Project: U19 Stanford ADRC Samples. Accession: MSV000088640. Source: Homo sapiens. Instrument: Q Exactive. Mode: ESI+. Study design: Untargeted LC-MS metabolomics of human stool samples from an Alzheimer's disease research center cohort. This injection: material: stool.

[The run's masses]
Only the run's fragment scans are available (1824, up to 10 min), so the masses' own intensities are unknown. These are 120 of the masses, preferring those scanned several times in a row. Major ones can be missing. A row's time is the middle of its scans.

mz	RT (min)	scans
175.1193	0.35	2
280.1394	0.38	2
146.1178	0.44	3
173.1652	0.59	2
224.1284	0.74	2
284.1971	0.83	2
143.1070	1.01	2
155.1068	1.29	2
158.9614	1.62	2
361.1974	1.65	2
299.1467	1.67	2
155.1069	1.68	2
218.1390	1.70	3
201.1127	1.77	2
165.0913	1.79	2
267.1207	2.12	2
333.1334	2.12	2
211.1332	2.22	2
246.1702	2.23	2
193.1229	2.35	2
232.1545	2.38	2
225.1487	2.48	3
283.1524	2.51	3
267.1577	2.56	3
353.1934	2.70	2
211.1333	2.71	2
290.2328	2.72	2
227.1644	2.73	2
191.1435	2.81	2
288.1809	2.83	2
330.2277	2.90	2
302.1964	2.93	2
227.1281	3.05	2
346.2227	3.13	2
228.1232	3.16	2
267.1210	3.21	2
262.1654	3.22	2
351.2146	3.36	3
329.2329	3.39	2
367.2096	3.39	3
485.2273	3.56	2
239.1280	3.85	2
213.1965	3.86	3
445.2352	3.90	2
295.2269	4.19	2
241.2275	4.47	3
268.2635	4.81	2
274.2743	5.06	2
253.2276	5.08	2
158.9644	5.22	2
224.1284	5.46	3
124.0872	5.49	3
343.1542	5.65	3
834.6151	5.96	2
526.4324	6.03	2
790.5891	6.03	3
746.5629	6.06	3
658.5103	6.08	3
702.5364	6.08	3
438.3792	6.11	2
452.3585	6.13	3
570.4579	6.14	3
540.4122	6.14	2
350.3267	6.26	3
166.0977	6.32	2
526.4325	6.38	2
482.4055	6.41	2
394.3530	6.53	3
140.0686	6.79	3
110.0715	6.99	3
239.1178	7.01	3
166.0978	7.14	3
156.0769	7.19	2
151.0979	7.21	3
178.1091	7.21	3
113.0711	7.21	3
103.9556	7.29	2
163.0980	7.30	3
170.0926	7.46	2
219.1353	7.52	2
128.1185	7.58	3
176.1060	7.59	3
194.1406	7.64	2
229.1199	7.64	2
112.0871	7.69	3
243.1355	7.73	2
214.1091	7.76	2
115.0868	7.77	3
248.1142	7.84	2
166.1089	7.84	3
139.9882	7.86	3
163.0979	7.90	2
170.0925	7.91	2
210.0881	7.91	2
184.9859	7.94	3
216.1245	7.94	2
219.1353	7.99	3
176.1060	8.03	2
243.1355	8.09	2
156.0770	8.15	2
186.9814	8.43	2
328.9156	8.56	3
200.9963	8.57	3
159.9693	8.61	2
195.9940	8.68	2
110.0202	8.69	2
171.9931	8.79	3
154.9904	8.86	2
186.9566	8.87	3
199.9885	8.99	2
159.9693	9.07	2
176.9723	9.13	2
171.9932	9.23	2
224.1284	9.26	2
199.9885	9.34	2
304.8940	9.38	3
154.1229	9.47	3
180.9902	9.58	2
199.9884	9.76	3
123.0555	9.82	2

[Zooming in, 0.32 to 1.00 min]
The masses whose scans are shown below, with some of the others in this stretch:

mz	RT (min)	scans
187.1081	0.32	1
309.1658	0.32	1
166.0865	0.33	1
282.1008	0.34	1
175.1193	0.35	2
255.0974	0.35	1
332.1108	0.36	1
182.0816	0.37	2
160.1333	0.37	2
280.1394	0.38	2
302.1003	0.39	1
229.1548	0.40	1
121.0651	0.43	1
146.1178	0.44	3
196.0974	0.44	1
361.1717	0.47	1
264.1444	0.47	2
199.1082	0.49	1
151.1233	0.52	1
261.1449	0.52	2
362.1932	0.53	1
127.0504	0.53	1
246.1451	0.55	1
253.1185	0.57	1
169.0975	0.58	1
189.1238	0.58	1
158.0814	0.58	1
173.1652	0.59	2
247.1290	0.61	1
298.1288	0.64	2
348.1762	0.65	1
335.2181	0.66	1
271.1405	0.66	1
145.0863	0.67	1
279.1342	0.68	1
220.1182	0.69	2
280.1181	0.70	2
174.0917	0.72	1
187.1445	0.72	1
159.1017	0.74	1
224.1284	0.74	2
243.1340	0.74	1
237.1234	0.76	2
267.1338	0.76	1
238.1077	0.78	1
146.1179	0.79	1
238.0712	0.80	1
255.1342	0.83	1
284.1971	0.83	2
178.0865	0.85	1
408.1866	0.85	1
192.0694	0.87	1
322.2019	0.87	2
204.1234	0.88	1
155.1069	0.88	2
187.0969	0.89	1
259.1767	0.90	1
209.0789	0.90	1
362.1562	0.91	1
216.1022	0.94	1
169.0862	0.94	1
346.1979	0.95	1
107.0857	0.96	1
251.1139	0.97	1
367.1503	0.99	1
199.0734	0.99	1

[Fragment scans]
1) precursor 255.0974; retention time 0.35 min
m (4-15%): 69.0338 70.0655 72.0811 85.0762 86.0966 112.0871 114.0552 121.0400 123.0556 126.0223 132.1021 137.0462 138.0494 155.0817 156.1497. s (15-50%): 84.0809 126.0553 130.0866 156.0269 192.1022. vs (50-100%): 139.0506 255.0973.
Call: Ion formula probably C11H15N2O5+.
Annotated peaks: 69.0338 = C4H5O+ (loss of C7H10N2O4); 70.0655 = C4H8N+ (loss of C7H7NO5); 72.0811 = C4H10N+ (loss of C7H5NO5); 84.0809 = C5H10N+ (loss of C6H5NO5); 85.0762 = C4H9N2+ (loss of C7H6O5); 86.0966 = C5H12N+ (loss of C6H3NO5); 114.0552 = C5H8NO2+ (loss of C6H7NO3); 121.0400 = C6H5N2O+ (loss of C5H10O4); 123.0556 = C6H7N2O+ (loss of C5H8O4); 126.0553 = C6H8NO2+ (loss of C5H7NO3); 130.0866 = C6H12NO2+ (loss of C5H3NO3); 139.0506 = C6H7N2O2+ (loss of C5H8O3); 155.0817 = C7H11N2O2+ (loss of C4H4O3); 255.0973 = C11H15N2O5+ (precursor)

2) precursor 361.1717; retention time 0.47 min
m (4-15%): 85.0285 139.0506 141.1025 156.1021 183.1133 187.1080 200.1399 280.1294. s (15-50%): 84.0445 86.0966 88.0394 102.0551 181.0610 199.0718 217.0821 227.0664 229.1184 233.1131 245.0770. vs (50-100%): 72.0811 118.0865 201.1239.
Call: C14H25N4O7+; most likely C14H24N4O7 as [M+H]+. No structure assigned. This scan alone may not settle the call.
Annotated peaks: 72.0811 = C4H10N+; 84.0445 = C4H6NO+; 85.0285 = C4H5O2+; 86.0966 = C5H12N+; 88.0394 = C3H6NO2+; 102.0551 = C4H8NO2+; 118.0865 = C5H12NO2+; 139.0506 = C6H7N2O2+; 141.1025 = C7H13N2O+; 156.1021 = C8H14NO2+; 181.0610 = C8H9N2O3+ (loss of C6H16N2O4); 183.1133 = C9H15N2O2+ (loss of C5H10N2O5); 187.1080 = C8H15N2O3+ (loss of C6H10N2O4); 199.0718 = C8H11N2O4+ (loss of C6H14N2O3); 200.1399 = C9H18N3O2+ (loss of C5H7NO5); 201.1239 = C9H17N2O3+ (loss of C5H8N2O4); 217.0821 = C8H13N2O5+ (loss of C6H12N2O2); 227.0664 = C9H11N2O5+ (loss of C5H14N2O2); 229.1184 = C10H17N2O4+ (loss of C4H8N2O3); 233.1131 = C9H17N2O5+ (loss of C5H8N2O2); 245.0770 = C9H13N2O6+ (loss of C5H12N2O); 280.1294 = C13H18N3O4+

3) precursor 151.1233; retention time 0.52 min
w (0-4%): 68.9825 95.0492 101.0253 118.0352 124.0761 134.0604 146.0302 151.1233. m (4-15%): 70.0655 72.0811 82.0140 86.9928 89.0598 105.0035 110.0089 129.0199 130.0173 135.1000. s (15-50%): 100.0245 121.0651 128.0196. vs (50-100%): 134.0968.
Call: Ion formula probably C9H15N2+. This spectrum alone may not be enough to confirm it.
Annotated peaks: 70.0655 = C4H8N+ (loss of C5H7N); 72.0811 = C4H10N+ (loss of C5H5N); 134.0968 = C9H12N+ (loss of NH3); 151.1233 = C9H15N2+ (precursor)

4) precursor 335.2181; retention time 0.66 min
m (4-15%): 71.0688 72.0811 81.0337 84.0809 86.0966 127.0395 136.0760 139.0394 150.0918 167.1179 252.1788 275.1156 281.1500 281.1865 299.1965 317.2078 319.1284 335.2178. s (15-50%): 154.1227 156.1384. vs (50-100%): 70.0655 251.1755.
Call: C15H31N2O6+; most likely C15H30N2O6 as [M+H]+. No structure assigned.
Annotated peaks: 70.0655 = C4H8N+; 72.0811 = C4H10N+; 81.0337 = C5H5O+; 84.0809 = C5H10N+; 86.0966 = C5H12N+; 127.0395 = C6H7O3+; 136.0760 = C8H10NO+; 139.0394 = C7H7O3+; 150.0918 = C9H12NO+; 154.1227 = C9H16NO+ (loss of C6H15NO5); 156.1384 = C9H18NO+ (loss of C6H13NO5); 167.1179 = C9H15N2O+; 251.1755 = C14H23N2O2+; 281.1865 = C15H25N2O3+ (loss of 3 H2O); 299.1965 = C15H27N2O4+ (loss of 2 H2O); 317.2078 = C15H29N2O5+ (loss of H2O); 335.2178 = C15H31N2O6+ (precursor)

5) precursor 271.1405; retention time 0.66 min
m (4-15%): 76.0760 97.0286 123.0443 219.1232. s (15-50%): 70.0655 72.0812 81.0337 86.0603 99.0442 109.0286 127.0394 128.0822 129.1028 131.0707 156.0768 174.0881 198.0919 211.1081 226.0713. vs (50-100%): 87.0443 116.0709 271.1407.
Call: Ion formula probably C11H19N4O4+.
Annotated peaks: 70.0655 = C4H8N+; 72.0812 = C4H10N+ (loss of C7H9N3O4); 76.0760 = C3H10NO+ (loss of C8H9N3O3); 81.0337 = C5H5O+ (loss of C6H14N4O3); 86.0603 = C4H8NO+ (loss of C7H11N3O3); 87.0443 = C4H7O2+ (loss of C7H12N4O2); 97.0286 = C5H5O2+ (loss of C6H14N4O2); 99.0442 = C5H7O2+ (loss of C6H12N4O2); 109.0286 = C6H5O2+ (loss of C5H14N4O2); 116.0709 = C5H10NO2+ (loss of C6H9N3O2); 123.0443 = C7H7O2+ (loss of C4H12N4O2); 127.0394 = C6H7O3+ (loss of C5H12N4O); 128.0822 = C5H10N3O+ (loss of C6H9NO3); 129.1028 = C6H13N2O+ (loss of C5H6N2O3); 131.0707 = C6H11O3+ (loss of C5H8N4O); 156.0768 = C6H10N3O2+ (loss of C5H9NO2); 174.0881 = C6H12N3O3+ (loss of C5H7NO); 211.1081 = C10H15N2O3+ (loss of CH4N2O); 271.1407 = C11H19N4O4+ (precursor)

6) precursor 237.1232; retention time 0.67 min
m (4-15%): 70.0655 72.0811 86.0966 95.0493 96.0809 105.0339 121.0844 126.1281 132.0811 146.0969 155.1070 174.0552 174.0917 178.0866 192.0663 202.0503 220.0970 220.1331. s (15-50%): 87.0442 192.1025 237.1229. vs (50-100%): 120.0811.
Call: The ion is C12H17N2O3+.
Annotated peaks: 70.0655 = C4H8N+ (loss of C8H9NO3); 72.0811 = C4H10N+ (loss of C8H7NO3); 86.0966 = C5H12N+ (loss of C7H5NO3); 87.0442 = C4H7O2+ (loss of C8H10N2O); 95.0493 = C6H7O+ (loss of C6H10N2O2); 96.0809 = C6H10N+ (loss of C6H7NO3); 105.0339 = C7H5O+ (loss of C5H12N2O2); 120.0811 = C8H10N+ (loss of C4H7NO3); 132.0811 = C9H10N+ (loss of C3H7NO3); 146.0969 = C10H12N+ (loss of C2H5NO3); 155.1070 = C9H15O2+ (loss of C3H2N2O); 174.0552 = C10H8NO2+; 174.0917 = C11H12NO+ (loss of CH5NO2); 178.0866 = C10H12NO2+ (loss of C2H5NO); 192.0663 = C10H10NO3+ (loss of C2H7N); 192.1025 = C11H14NO2+ (loss of CH3NO); 220.0970 = C12H14NO3+ (loss of NH3); 237.1229 = C12H17N2O3+ (precursor)

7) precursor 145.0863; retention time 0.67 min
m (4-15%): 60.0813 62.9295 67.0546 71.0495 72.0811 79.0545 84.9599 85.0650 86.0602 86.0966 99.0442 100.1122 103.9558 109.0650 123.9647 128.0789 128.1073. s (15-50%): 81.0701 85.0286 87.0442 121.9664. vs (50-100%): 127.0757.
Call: C7H13O3+; most likely C7H12O3 as [M+H]+. No structure assigned.
Annotated peaks: 67.0546 = C5H7+ (loss of C2H6O3); 71.0495 = C4H7O+ (loss of C3H6O2); 79.0545 = C6H7+; 81.0701 = C6H9+ (loss of CH2O2 + H2O); 85.0286 = C4H5O2+ (loss of C3H8O); 85.0650 = C5H9O+ (loss of C2H4O2); 87.0442 = C4H7O2+ (loss of C3H6O); 99.0442 = C5H7O2+ (loss of C2H6O); 109.0650 = C7H9O+ (loss of 2 H2O); 127.0757 = C7H11O2+ (loss of H2O)

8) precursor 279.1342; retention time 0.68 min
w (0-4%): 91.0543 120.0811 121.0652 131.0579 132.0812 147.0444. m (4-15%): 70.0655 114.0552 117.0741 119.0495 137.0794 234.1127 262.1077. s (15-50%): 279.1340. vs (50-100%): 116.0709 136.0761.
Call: Level 2: tyrosyl-proline | C14H18N2O4 | [M+H]+ | C1(C(=O)O)CCCN1C(=O)C(N)Cc1ccc(O)cc1.
Annotated peaks: 70.0655 = C4H8N+ pyrrolinium (proline/pyrrolidine immonium); 91.0543 = C7H7+ benzyl/tropylium; 114.0552 = C5H8NO2+ (piece *N1CCCC1C(=O)O); 116.0709 = C5H10NO2+ (piece *N1CCCC1C(=O)O); 119.0495 = C8H7O+ (loss of C6H12N2O3); 120.0811 = C8H10N+ phenylalanine immonium; 121.0652 = C8H9O+ (loss of C6H10N2O3); 132.0812 = C9H10N+ (loss of C5H9NO4); 136.0761 = C8H10NO+ tyrosine immonium; 147.0444 = C9H7O2+ (loss of C5H12N2O2); 234.1127 = C13H16NO3+ (loss of CH3NO); 262.1077 = C14H16NO4+ (loss of NH3); 279.1340 = C14H19N2O4+ (precursor)

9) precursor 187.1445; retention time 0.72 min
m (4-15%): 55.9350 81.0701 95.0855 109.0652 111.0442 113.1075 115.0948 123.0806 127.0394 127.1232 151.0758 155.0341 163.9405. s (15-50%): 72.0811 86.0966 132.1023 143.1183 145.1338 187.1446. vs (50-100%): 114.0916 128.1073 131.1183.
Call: C9H19N2O2+; most likely C9H18N2O2 as [M+H]+. No structure assigned.
Annotated peaks: 72.0811 = C4H10N+ (loss of C5H9NO2); 81.0701 = C6H9+ (loss of C3H10N2O2); 86.0966 = C5H12N+ (loss of C4H7NO2); 95.0855 = C7H11+ (loss of C2H8N2O2); 109.0652 = C7H9O+; 113.1075 = C6H13N2+ (loss of C3H6O2); 114.0916 = C6H12NO+ (loss of C3H7NO); 123.0806 = C8H11O+; 127.1232 = C7H15N2+ (loss of C2H4O2); 128.1073 = C7H14NO+ (loss of C2H5NO); 131.1183 = C6H15N2O+ (loss of C3H4O); 132.1023 = C6H14NO2+ (loss of C3H5N); 143.1183 = C7H15N2O+ (loss of C2H4O); 145.1338 = C7H17N2O+ (loss of C2H2O); 187.1446 = C9H19N2O2+ (precursor)
Ranked candidates for C9H18N2O2 [M+H]+: N-(4-acetamidobutyl)propanamide, CCC(=O)NCCCCNC(C)=O (in silico) 0.23; something else 0.77

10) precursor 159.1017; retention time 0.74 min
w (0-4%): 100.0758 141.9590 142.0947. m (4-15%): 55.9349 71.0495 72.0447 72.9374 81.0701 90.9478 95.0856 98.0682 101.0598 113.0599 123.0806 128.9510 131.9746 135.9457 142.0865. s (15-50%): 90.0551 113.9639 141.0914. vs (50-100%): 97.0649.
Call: C8H15O3+; most likely C8H14O3 as [M+H]+. No structure assigned.
Annotated peaks: 71.0495 = C4H7O+ (loss of C4H8O2); 81.0701 = C6H9+ (loss of C2H6O3); 95.0856 = C7H11+ (loss of CH2O2 + H2O); 97.0649 = C6H9O+ (loss of C2H6O2); 101.0598 = C5H9O2+ (loss of C3H6O); 113.0599 = C6H9O2+ (loss of C2H6O); 123.0806 = C8H11O+ (loss of 2 H2O); 141.0914 = C8H13O2+ (loss of H2O)

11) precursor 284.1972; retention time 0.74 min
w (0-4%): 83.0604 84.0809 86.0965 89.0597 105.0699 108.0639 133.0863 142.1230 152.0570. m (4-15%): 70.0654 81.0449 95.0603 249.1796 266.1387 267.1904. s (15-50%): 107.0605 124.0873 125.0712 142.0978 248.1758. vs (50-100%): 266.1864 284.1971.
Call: C14H26N3O3+; most likely C14H25N3O3 as [M+H]+. No structure assigned.
Annotated peaks: 70.0654 = C4H8N+; 81.0449 = C4H5N2+; 95.0603 = C5H7N2+ (loss of C9H19NO3); 107.0605 = C6H7N2+ (loss of C8H19NO3); 124.0873 = C6H10N3+ (loss of C8H16O3); 125.0712 = C6H9N2O+ (loss of C8H17NO2); 142.0978 = C6H12N3O+ (loss of C8H14O2); 248.1758 = C14H22N3O+ (loss of 2 H2O); 266.1864 = C14H24N3O2+ (loss of H2O); 284.1971 = C14H26N3O3+ (precursor)
Ranked candidates for C14H25N3O3 [M+H]+: CCCCCC(O)CC(=O)NC(CO)Cc1cnc[nH]1 (in silico) 0.07; CCC(O)CCCCC(=O)NC(CO)Cc1cnc[nH]1 (in silico) 0.03; O=C(CCCCCCCO)NC(CO)Cc1cnc[nH]1 (in silico) 0.03; something else 0.87

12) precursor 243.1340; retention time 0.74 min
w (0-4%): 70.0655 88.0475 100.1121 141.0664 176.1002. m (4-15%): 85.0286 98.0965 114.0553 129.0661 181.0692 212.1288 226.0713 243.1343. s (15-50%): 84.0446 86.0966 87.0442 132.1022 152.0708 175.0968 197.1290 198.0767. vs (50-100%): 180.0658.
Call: The ion is C11H19N2O4+.
Annotated peaks: 84.0446 = C4H6NO+ (loss of C7H13NO3); 85.0286 = C4H5O2+ (loss of C7H14N2O2); 86.0966 = C5H12N+ (loss of C6H7NO4); 87.0442 = C4H7O2+ (loss of C7H12N2O2); 98.0965 = C6H12N+ (loss of C5H7NO4); 114.0553 = C5H8NO2+ (loss of C6H11NO2); 129.0661 = C5H9N2O2+ (loss of C6H10O2); 132.1022 = C6H14NO2+ (loss of C5H5NO2); 152.0708 = C8H10NO2+ (loss of C3H9NO2); 175.0968 = C8H15O4+ (loss of C3H4N2); 180.0658 = C9H10NO3+; 197.1290 = C10H17N2O2+ (loss of CH2O2); 198.0767 = C9H12NO4+ (loss of C2H7N); 243.1343 = C11H19N2O4+ (precursor)

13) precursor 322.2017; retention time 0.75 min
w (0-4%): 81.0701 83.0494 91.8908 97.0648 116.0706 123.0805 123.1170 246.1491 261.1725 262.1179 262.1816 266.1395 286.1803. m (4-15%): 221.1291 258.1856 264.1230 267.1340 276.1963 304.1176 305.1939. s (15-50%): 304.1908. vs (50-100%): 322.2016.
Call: The ion is C18H28NO4+.
Annotated peaks: 81.0701 = C6H9+; 83.0494 = C5H7O+; 97.0648 = C6H9O+; 116.0706 = C5H10NO2+; 123.0805 = C8H11O+ (loss of C10H17NO3); 123.1170 = C9H15+ (loss of C9H13NO4); 246.1491 = C15H20NO2+ (loss of C3H8O2); 258.1856 = C17H24NO+ (loss of CH2O2 + H2O); 261.1725 = C16H23NO2+•; 264.1230 = C14H18NO4+ (loss of C4H10); 266.1395 = C14H20NO4+ (loss of C4H8); 276.1963 = C17H26NO2+ (loss of CH2O2); 286.1803 = C18H24NO2+ (loss of 2 H2O); 304.1908 = C18H26NO3+ (loss of H2O); 322.2016 = C18H28NO4+ (precursor)

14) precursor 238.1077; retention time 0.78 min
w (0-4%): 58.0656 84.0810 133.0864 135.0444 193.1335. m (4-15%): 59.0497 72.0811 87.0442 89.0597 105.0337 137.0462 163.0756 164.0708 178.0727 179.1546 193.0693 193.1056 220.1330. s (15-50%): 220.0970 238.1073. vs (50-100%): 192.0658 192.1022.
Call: C12H16NO4+; most likely C12H15NO4 as [M+H]+. No structure assigned.
Annotated peaks: 59.0497 = C3H7O+ (loss of C9H9NO3); 72.0811 = C4H10N+ (loss of C8H6O4); 87.0442 = C4H7O2+ (loss of C8H9NO2); 89.0597 = C4H9O2+ (loss of C8H7NO2); 105.0337 = C7H5O+ (loss of C5H11NO3); 163.0756 = C10H11O2+ (loss of C2H5NO2); 164.0708 = C9H10NO2+ (loss of C3H6O2); 192.0658 = C10H10NO3+ (loss of C2H6O); 192.1022 = C11H14NO2+ (loss of CH2O2); 220.0970 = C12H14NO3+ (loss of H2O); 238.1073 = C12H16NO4+ (precursor)

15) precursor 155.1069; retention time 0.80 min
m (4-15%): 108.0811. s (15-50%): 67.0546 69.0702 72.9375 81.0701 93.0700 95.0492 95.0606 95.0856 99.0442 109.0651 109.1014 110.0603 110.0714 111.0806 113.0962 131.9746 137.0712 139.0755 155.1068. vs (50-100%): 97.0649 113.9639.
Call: C9H15O2+; most likely C9H14O2 as [M+H]+. No structure assigned.
Annotated peaks: 67.0546 = C5H7+ (loss of C4H8O2); 69.0702 = C5H9+ (loss of C4H6O2); 81.0701 = C6H9+ (loss of C3H6O2); 93.0700 = C7H9+ (loss of C2H6O2); 95.0492 = C6H7O+ (loss of C3H8O); 95.0856 = C7H11+ (loss of C2H4O2); 97.0649 = C6H9O+ (loss of C3H6O); 99.0442 = C5H7O2+ (loss of C4H8); 109.0651 = C7H9O+ (loss of C2H6O); 109.1014 = C8H13+ (loss of CH2O2); 111.0806 = C7H11O+ (loss of C2H4O); 113.0962 = C7H13O+ (loss of C2H2O); 139.0755 = C8H11O2+ (loss of CH4); 155.1068 = C9H15O2+ (precursor)
Ranked candidates for C9H14O2 [M+H]+: 4-methyloct-3-ene-2,7-dione, CC(=O)C=C(C)CCC(C)=O 0.06; 3-methyloct-3-ene-2,7-dione, CC(=O)CCC=C(C)C(C)=O 0.06; something else 0.88

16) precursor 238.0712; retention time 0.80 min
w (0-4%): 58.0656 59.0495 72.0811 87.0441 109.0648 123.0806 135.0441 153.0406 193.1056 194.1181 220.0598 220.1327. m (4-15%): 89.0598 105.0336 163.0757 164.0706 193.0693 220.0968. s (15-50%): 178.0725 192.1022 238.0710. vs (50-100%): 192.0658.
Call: C11H12NO5+; most likely C11H11NO5 as [M+H]+. No structure assigned.
Annotated peaks: 105.0336 = C7H5O+ (loss of C4H7NO4); 163.0757 = C10H11O2+ (loss of CHNO3); 164.0706 = C9H10NO2+ (loss of C2H2O3); 192.0658 = C10H10NO3+ (loss of CH2O2); 238.0710 = C11H12NO5+ (precursor)

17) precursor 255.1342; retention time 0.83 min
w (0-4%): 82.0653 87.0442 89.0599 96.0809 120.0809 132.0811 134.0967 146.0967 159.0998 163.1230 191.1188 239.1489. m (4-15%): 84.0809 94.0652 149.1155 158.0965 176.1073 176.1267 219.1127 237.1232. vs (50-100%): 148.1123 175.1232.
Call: [M+H]+ of C12H18N2O4; best candidate, uncertain: pyrraline, NC(CCCCn1c(C=O)ccc1CO)C(=O)O.
Annotated peaks: 84.0809 = C5H10N+ (loss of C7H9NO4); 94.0652 = C6H8N+ (loss of C6H11NO4); 148.1123 = C10H14N+ (loss of C2H5NO4); 158.0965 = C11H12N+; 175.1232 = C11H15N2+ (loss of CH4O4); 176.1073 = C11H14NO+ (loss of CH5NO3); 219.1127 = C12H15N2O2+ (loss of 2 H2O); 237.1232 = C12H17N2O3+ (loss of H2O)
Ranked candidates for C12H18N2O4 [M+H]+: pyrraline, NC(CCCCn1c(C=O)ccc1CO)C(=O)O 0.69; NC(CCCCc1cc(CO)[nH]c1C=O)C(=O)O 0.04; something else 0.27

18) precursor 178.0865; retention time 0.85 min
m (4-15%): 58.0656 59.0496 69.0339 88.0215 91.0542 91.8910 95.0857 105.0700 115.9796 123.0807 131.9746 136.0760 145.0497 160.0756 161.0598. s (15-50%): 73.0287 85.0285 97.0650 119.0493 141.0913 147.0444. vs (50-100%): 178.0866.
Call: The ion is best explained as C10H12NO2+.
Annotated peaks: 58.0656 = C3H8N+ (loss of C7H4O2); 59.0496 = C3H7O+ (loss of C7H5NO); 69.0339 = C4H5O+ (loss of C6H7NO); 73.0287 = C3H5O2+ (loss of C7H7N); 85.0285 = C4H5O2+ (loss of C6H7N); 91.0542 = C7H7+ (loss of C3H5NO2); 95.0857 = C7H11+ (loss of C3HNO2); 97.0650 = C6H9O+ (loss of C4H3NO); 105.0700 = C8H9+ (loss of C2H3NO2); 119.0493 = C8H7O+ (loss of C2H5NO); 123.0807 = C8H11O+ (loss of C2HNO); 136.0760 = C8H10NO+ (loss of C2H2O); 147.0444 = C9H7O2+ (loss of CH5N); 160.0756 = C10H10NO+ (loss of H2O); 161.0598 = C10H9O2+ (loss of NH3); 178.0866 = C10H12NO2+ (precursor)

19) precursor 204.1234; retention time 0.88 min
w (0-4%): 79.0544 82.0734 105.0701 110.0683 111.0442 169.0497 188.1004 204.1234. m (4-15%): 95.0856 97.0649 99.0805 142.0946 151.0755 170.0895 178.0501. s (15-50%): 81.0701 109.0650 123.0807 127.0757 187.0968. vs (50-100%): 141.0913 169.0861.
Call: C9H18NO4+; most likely C9H14O4 as [M+NH4]+. No structure assigned.
Annotated peaks: 81.0701 = C6H9+ (loss of C3H9NO4); 95.0856 = C7H11+ (loss of C2H7NO4); 97.0649 = C6H9O+ (loss of C3H9NO3); 99.0805 = C6H11O+ (loss of C3H7NO3); 109.0650 = C7H9O+; 123.0807 = C8H11O+; 127.0757 = C7H11O2+ (loss of C2H7NO2); 141.0913 = C8H13O2+ (loss of CH5NO2); 151.0755 = C9H11O2+ (loss of 2 H2O + NH3); 169.0861 = C9H13O3+ (loss of H2O + NH3); 187.0968 = C9H15O4+ (loss of NH3); 204.1234 = C9H18NO4+ (precursor)

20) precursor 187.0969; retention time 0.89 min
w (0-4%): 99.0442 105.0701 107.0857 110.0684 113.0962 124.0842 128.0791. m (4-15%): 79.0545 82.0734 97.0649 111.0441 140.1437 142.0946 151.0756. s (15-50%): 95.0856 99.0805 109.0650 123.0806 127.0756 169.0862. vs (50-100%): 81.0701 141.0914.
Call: Comes out with scan 19, and together they fit one molecule, C9H14O4, as [M+NH4]+ there and [M+H]+ here. So this ion is probably C9H15O4+.
Annotated peaks: 79.0545 = C6H7+ (loss of C3H8O4); 81.0701 = C6H9+ (loss of C3H6O4); 95.0856 = C7H11+ (loss of C2H4O4); 97.0649 = C6H9O+ (loss of C3H6O3); 99.0805 = C6H11O+ (loss of C3H4O3); 109.0650 = C7H9O+ (loss of C2H6O3); 111.0441 = C6H7O2+ (loss of C3H8O2); 123.0806 = C8H11O+ (loss of CH2O2 + H2O); 127.0756 = C7H11O2+ (loss of C2H4O2); 141.0914 = C8H13O2+ (loss of CH2O2); 151.0756 = C9H11O2+ (loss of 2 H2O); 169.0862 = C9H13O3+ (loss of H2O)

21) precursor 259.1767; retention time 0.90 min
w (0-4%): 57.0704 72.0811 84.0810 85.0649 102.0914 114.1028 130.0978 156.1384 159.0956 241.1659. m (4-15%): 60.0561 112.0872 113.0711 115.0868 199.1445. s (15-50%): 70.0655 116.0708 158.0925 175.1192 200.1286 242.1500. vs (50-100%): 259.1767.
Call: Arg-C5:0, C11H22N4O3, [M+H]+, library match (level 2). SMILES CCCCC(=O)NC(CCCNC(=N)N)C(=O)O.
Annotated peaks: 57.0704 = C4H9+ (piece *CCCC); 70.0655 = C4H8N+ (loss of C7H15N3O3); 72.0811 = C4H10N+ (loss of C7H13N3O3); 85.0649 = C5H9O+ (piece *C(=O)CCCC); 102.0914 = C5H12NO+ (piece *NC(=O)CCCC); 112.0872 = C5H10N3+ (loss of C6H13NO3); 113.0711 = C5H9N2O+ (loss of C6H14N2O2); 114.1028 = C5H12N3+ (loss of C6H11NO3); 115.0868 = C5H11N2O+ (loss of C6H12N2O2); 116.0708 = C5H10NO2+ (loss of C6H13N3O); 130.0978 = C5H12N3O+ (loss of C6H11NO2); 156.1384 = C9H18NO+ (loss of C2H5N3O2); 158.0925 = C6H12N3O2+ (piece *C(CCCNC(=N)N)C(=O)O); 175.1192 = C6H15N4O2+ (piece *NC(CCCNC(=N)N)C(=O)O); 199.1445 = C10H19N2O2+ (loss of CH4N2O); 200.1286 = C10H18NO3+ (piece *CCCC(NC(=O)CCCC)C(=O)O); 241.1659 = C11H21N4O2+ (loss of H2O); 242.1500 = C11H20N3O3+ (loss of NH3); 259.1767 = C11H23N4O3+ (precursor)

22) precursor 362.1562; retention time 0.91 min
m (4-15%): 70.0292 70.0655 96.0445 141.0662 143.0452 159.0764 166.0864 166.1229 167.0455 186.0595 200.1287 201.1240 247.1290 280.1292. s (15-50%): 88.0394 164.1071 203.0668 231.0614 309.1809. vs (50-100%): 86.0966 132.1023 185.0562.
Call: C14H24N3O8+; most likely C14H23N3O8 as [M+H]+. No structure assigned. Likely class: Polypeptides.
Annotated peaks: 70.0292 = C3H4NO+; 70.0655 = C4H8N+; 86.0966 = C5H12N+; 88.0394 = C3H6NO2+; 96.0445 = C5H6NO+; 132.1023 = C6H14NO2+; 141.0662 = C6H9N2O2+; 143.0452 = C5H7N2O3+; 159.0764 = C6H11N2O3+; 164.1071 = C10H14NO+ (loss of C4H10N2O7); 166.0864 = C9H12NO2+ (loss of C5H12N2O6); 166.1229 = C10H16NO+ (loss of C4H8N2O7); 167.0455 = C7H7N2O3+ (loss of C7H17NO5); 185.0562 = C7H9N2O4+ (loss of C7H15NO4); 200.1287 = C10H18NO3+ (loss of C4H6N2O5); 201.1240 = C9H17N2O3+ (loss of C5H7NO5); 203.0668 = C7H11N2O5+ (loss of C7H13NO3); 231.0614 = C8H11N2O6+ (loss of C6H13NO2); 247.1290 = C10H19N2O5+ (loss of C4H5NO3); 280.1292 = C13H18N3O4+
Ranked candidates for C14H23N3O8 [M+H]+: Asp-Asp-Leu, CC(C)CC(NC(=O)C(CC(=O)O)NC(=O)C(N)CC(=O)O)C(=O)O 0.07; Asp-Asp-Ile, CCC(C)C(NC(=O)C(CC(=O)O)NC(=O)C(N)CC(=O)O)C(=O)O 0.07; something else 0.86

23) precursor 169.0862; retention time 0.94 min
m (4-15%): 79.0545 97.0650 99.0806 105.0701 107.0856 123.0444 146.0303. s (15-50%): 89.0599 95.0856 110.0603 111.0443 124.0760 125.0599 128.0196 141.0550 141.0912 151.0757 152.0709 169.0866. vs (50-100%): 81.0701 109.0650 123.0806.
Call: Elutes with scan 19, and together they fit one molecule, C9H14O4, as [M+NH4]+ there and [M+H-H2O]+ here. The ion is then C9H13O3+.
Annotated peaks: 79.0545 = C6H7+ (loss of C3H6O3); 81.0701 = C6H9+ (loss of C3H4O3); 89.0599 = C4H9O2+ (loss of C5H4O); 95.0856 = C7H11+ (loss of C2H2O3); 97.0650 = C6H9O+ (loss of C3H4O2); 99.0806 = C6H11O+ (loss of C3H2O2); 105.0701 = C8H9+ (loss of CH2O2 + H2O); 107.0856 = C8H11+ (loss of CH2O3); 109.0650 = C7H9O+ (loss of C2H4O2); 111.0443 = C6H7O2+ (loss of C3H6O); 123.0444 = C7H7O2+ (loss of C2H6O); 123.0806 = C8H11O+ (loss of CH2O2); 125.0599 = C7H9O2+ (loss of C2H4O); 141.0550 = C7H9O3+ (loss of C2H4); 141.0912 = C8H13O2+ (loss of CO); 151.0757 = C9H11O2+ (loss of H2O); 169.0866 = C9H13O3+ (precursor)

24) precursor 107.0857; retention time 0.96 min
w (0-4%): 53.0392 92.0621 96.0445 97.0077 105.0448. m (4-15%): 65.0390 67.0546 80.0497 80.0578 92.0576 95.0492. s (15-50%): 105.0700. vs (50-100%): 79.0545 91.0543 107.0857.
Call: The ion is C8H11+.
Annotated peaks: 65.0390 = C5H5+ (loss of C3H6); 67.0546 = C5H7+ (loss of C3H4); 79.0545 = C6H7+ (loss of C2H4); 91.0543 = C7H7+ (loss of CH4); 107.0857 = C8H11+ (precursor)

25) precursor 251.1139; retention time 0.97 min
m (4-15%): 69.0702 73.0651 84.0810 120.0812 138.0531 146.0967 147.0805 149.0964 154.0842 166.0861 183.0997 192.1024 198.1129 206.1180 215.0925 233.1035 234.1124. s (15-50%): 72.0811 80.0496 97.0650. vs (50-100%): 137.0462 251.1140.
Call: Ion formula probably C11H15N4O3+.
Annotated peaks: 69.0702 = C5H9+ (loss of C6H6N4O3); 72.0811 = C4H10N+ (loss of C7H5N3O3); 73.0651 = C4H9O+ (loss of C7H6N4O2); 80.0496 = C5H6N+ (loss of C6H9N3O3); 84.0810 = C5H10N+ (loss of C6H5N3O3); 97.0650 = C6H9O+ (loss of C5H6N4O2); 120.0812 = C8H10N+ (loss of C3H5N3O3); 137.0462 = C5H5N4O+ (loss of C6H10O2); 138.0531 = C5H6N4O+•; 146.0967 = C10H12N+ (loss of CH3N3O3); 166.0861 = C9H12NO2+ (loss of C2H3N3O); 215.0925 = C11H11N4O+ (loss of 2 H2O); 233.1035 = C11H13N4O2+ (loss of H2O); 251.1140 = C11H15N4O3+ (precursor)

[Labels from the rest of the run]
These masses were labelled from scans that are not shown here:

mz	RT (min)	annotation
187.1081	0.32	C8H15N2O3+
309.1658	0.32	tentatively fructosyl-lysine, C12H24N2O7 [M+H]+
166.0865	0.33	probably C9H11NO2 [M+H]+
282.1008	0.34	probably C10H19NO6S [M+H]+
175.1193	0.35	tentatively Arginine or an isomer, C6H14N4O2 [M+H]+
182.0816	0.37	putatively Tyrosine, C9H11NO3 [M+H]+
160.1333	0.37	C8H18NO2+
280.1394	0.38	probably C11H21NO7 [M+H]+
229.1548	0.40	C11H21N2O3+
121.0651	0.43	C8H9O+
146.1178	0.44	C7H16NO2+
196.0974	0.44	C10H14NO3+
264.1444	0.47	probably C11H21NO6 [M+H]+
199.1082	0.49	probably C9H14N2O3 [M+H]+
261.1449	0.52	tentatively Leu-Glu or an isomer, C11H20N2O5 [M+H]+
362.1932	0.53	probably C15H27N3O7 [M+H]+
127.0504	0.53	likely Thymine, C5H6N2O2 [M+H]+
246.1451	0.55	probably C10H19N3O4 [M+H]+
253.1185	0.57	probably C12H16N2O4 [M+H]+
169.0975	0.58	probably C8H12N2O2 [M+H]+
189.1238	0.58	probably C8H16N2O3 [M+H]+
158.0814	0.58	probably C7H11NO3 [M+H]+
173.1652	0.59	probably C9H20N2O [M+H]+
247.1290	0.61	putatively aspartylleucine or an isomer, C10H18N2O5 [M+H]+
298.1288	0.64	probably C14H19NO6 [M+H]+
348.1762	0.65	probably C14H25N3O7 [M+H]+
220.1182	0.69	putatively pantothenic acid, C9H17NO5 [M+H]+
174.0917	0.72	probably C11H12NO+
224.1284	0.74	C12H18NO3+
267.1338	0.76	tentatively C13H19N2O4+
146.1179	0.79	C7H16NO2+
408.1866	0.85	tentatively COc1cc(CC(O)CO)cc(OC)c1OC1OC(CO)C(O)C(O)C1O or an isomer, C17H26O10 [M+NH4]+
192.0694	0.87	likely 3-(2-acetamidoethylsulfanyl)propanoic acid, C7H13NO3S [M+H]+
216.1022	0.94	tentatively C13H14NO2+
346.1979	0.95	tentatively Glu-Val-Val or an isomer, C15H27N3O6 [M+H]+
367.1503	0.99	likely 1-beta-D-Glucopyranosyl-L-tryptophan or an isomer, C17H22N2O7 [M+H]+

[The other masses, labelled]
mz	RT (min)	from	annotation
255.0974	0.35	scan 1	tentatively C11H15N2O5+
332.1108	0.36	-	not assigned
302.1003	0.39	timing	probably [M+K]+ of the molecule that gives 264.1444 (C11H21NO6)
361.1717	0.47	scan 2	probably C14H24N4O7 [M+H]+
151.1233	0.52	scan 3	tentatively C9H15N2+
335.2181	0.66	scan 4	probably C15H30N2O6 [M+H]+
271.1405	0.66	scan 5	tentatively C11H19N4O4+
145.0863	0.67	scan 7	probably C7H12O3 [M+H]+
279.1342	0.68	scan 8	putatively tyrosyl-proline, C14H18N2O4 [M+H]+
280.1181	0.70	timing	probably [M+H-H2O]+ of the molecule that gives 298.1288 (C14H19NO6)
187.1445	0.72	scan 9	probably C9H18N2O2 [M+H]+
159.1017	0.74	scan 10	probably C8H14O3 [M+H]+
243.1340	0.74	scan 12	C11H19N2O4+
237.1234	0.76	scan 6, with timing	probably [M+H-H2O]+ of the molecule that gives 255.1342 (tentatively pyrraline)
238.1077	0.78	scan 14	probably C12H15NO4 [M+H]+
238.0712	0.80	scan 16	probably C11H11NO5 [M+H]+
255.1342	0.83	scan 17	tentatively pyrraline, C12H18N2O4 [M+H]+
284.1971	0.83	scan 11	probably C14H25N3O3 [M+H]+
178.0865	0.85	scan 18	C10H12NO2+
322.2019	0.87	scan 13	C18H28NO4+
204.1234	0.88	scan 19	probably C9H14O4 [M+NH4]+
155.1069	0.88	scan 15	probably C9H14O2 [M+H]+
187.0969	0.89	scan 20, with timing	probably [M+H]+ of the molecule that gives 204.1234 (C9H14O4)
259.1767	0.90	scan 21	putatively Arg-C5:0, C11H22N4O3 [M+H]+
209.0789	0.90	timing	probably [M+Na]+ of the molecule that gives 204.1234 (C9H14O4)
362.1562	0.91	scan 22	probably C14H23N3O8 [M+H]+
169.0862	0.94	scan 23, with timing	probably [M+H-H2O]+ of the molecule that gives 204.1234 (C9H14O4)
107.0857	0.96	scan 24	C8H11+
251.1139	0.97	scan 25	tentatively C11H15N4O3+
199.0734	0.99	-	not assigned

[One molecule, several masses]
- At 0.47 min, 2 masses probably come from one molecule, C11H21NO6: 264.1444 [M+H]+ and 302.1003 [M+K]+.
- At 0.64 min, 2 masses probably come from one molecule, C14H19NO6: 298.1288 [M+H]+ and 280.1181 [M+H-H2O]+.
- At 0.83 min, 2 masses probably come from one molecule, tentatively pyrraline (C12H18N2O4): 255.1342 [M+H]+ and 237.1234 [M+H-H2O]+.
- At 0.88 min, 4 masses probably come from one molecule, C9H14O4: 204.1234 [M+NH4]+, 187.0969 [M+H]+, 209.0789 [M+Na]+ and 169.0862 [M+H-H2O]+.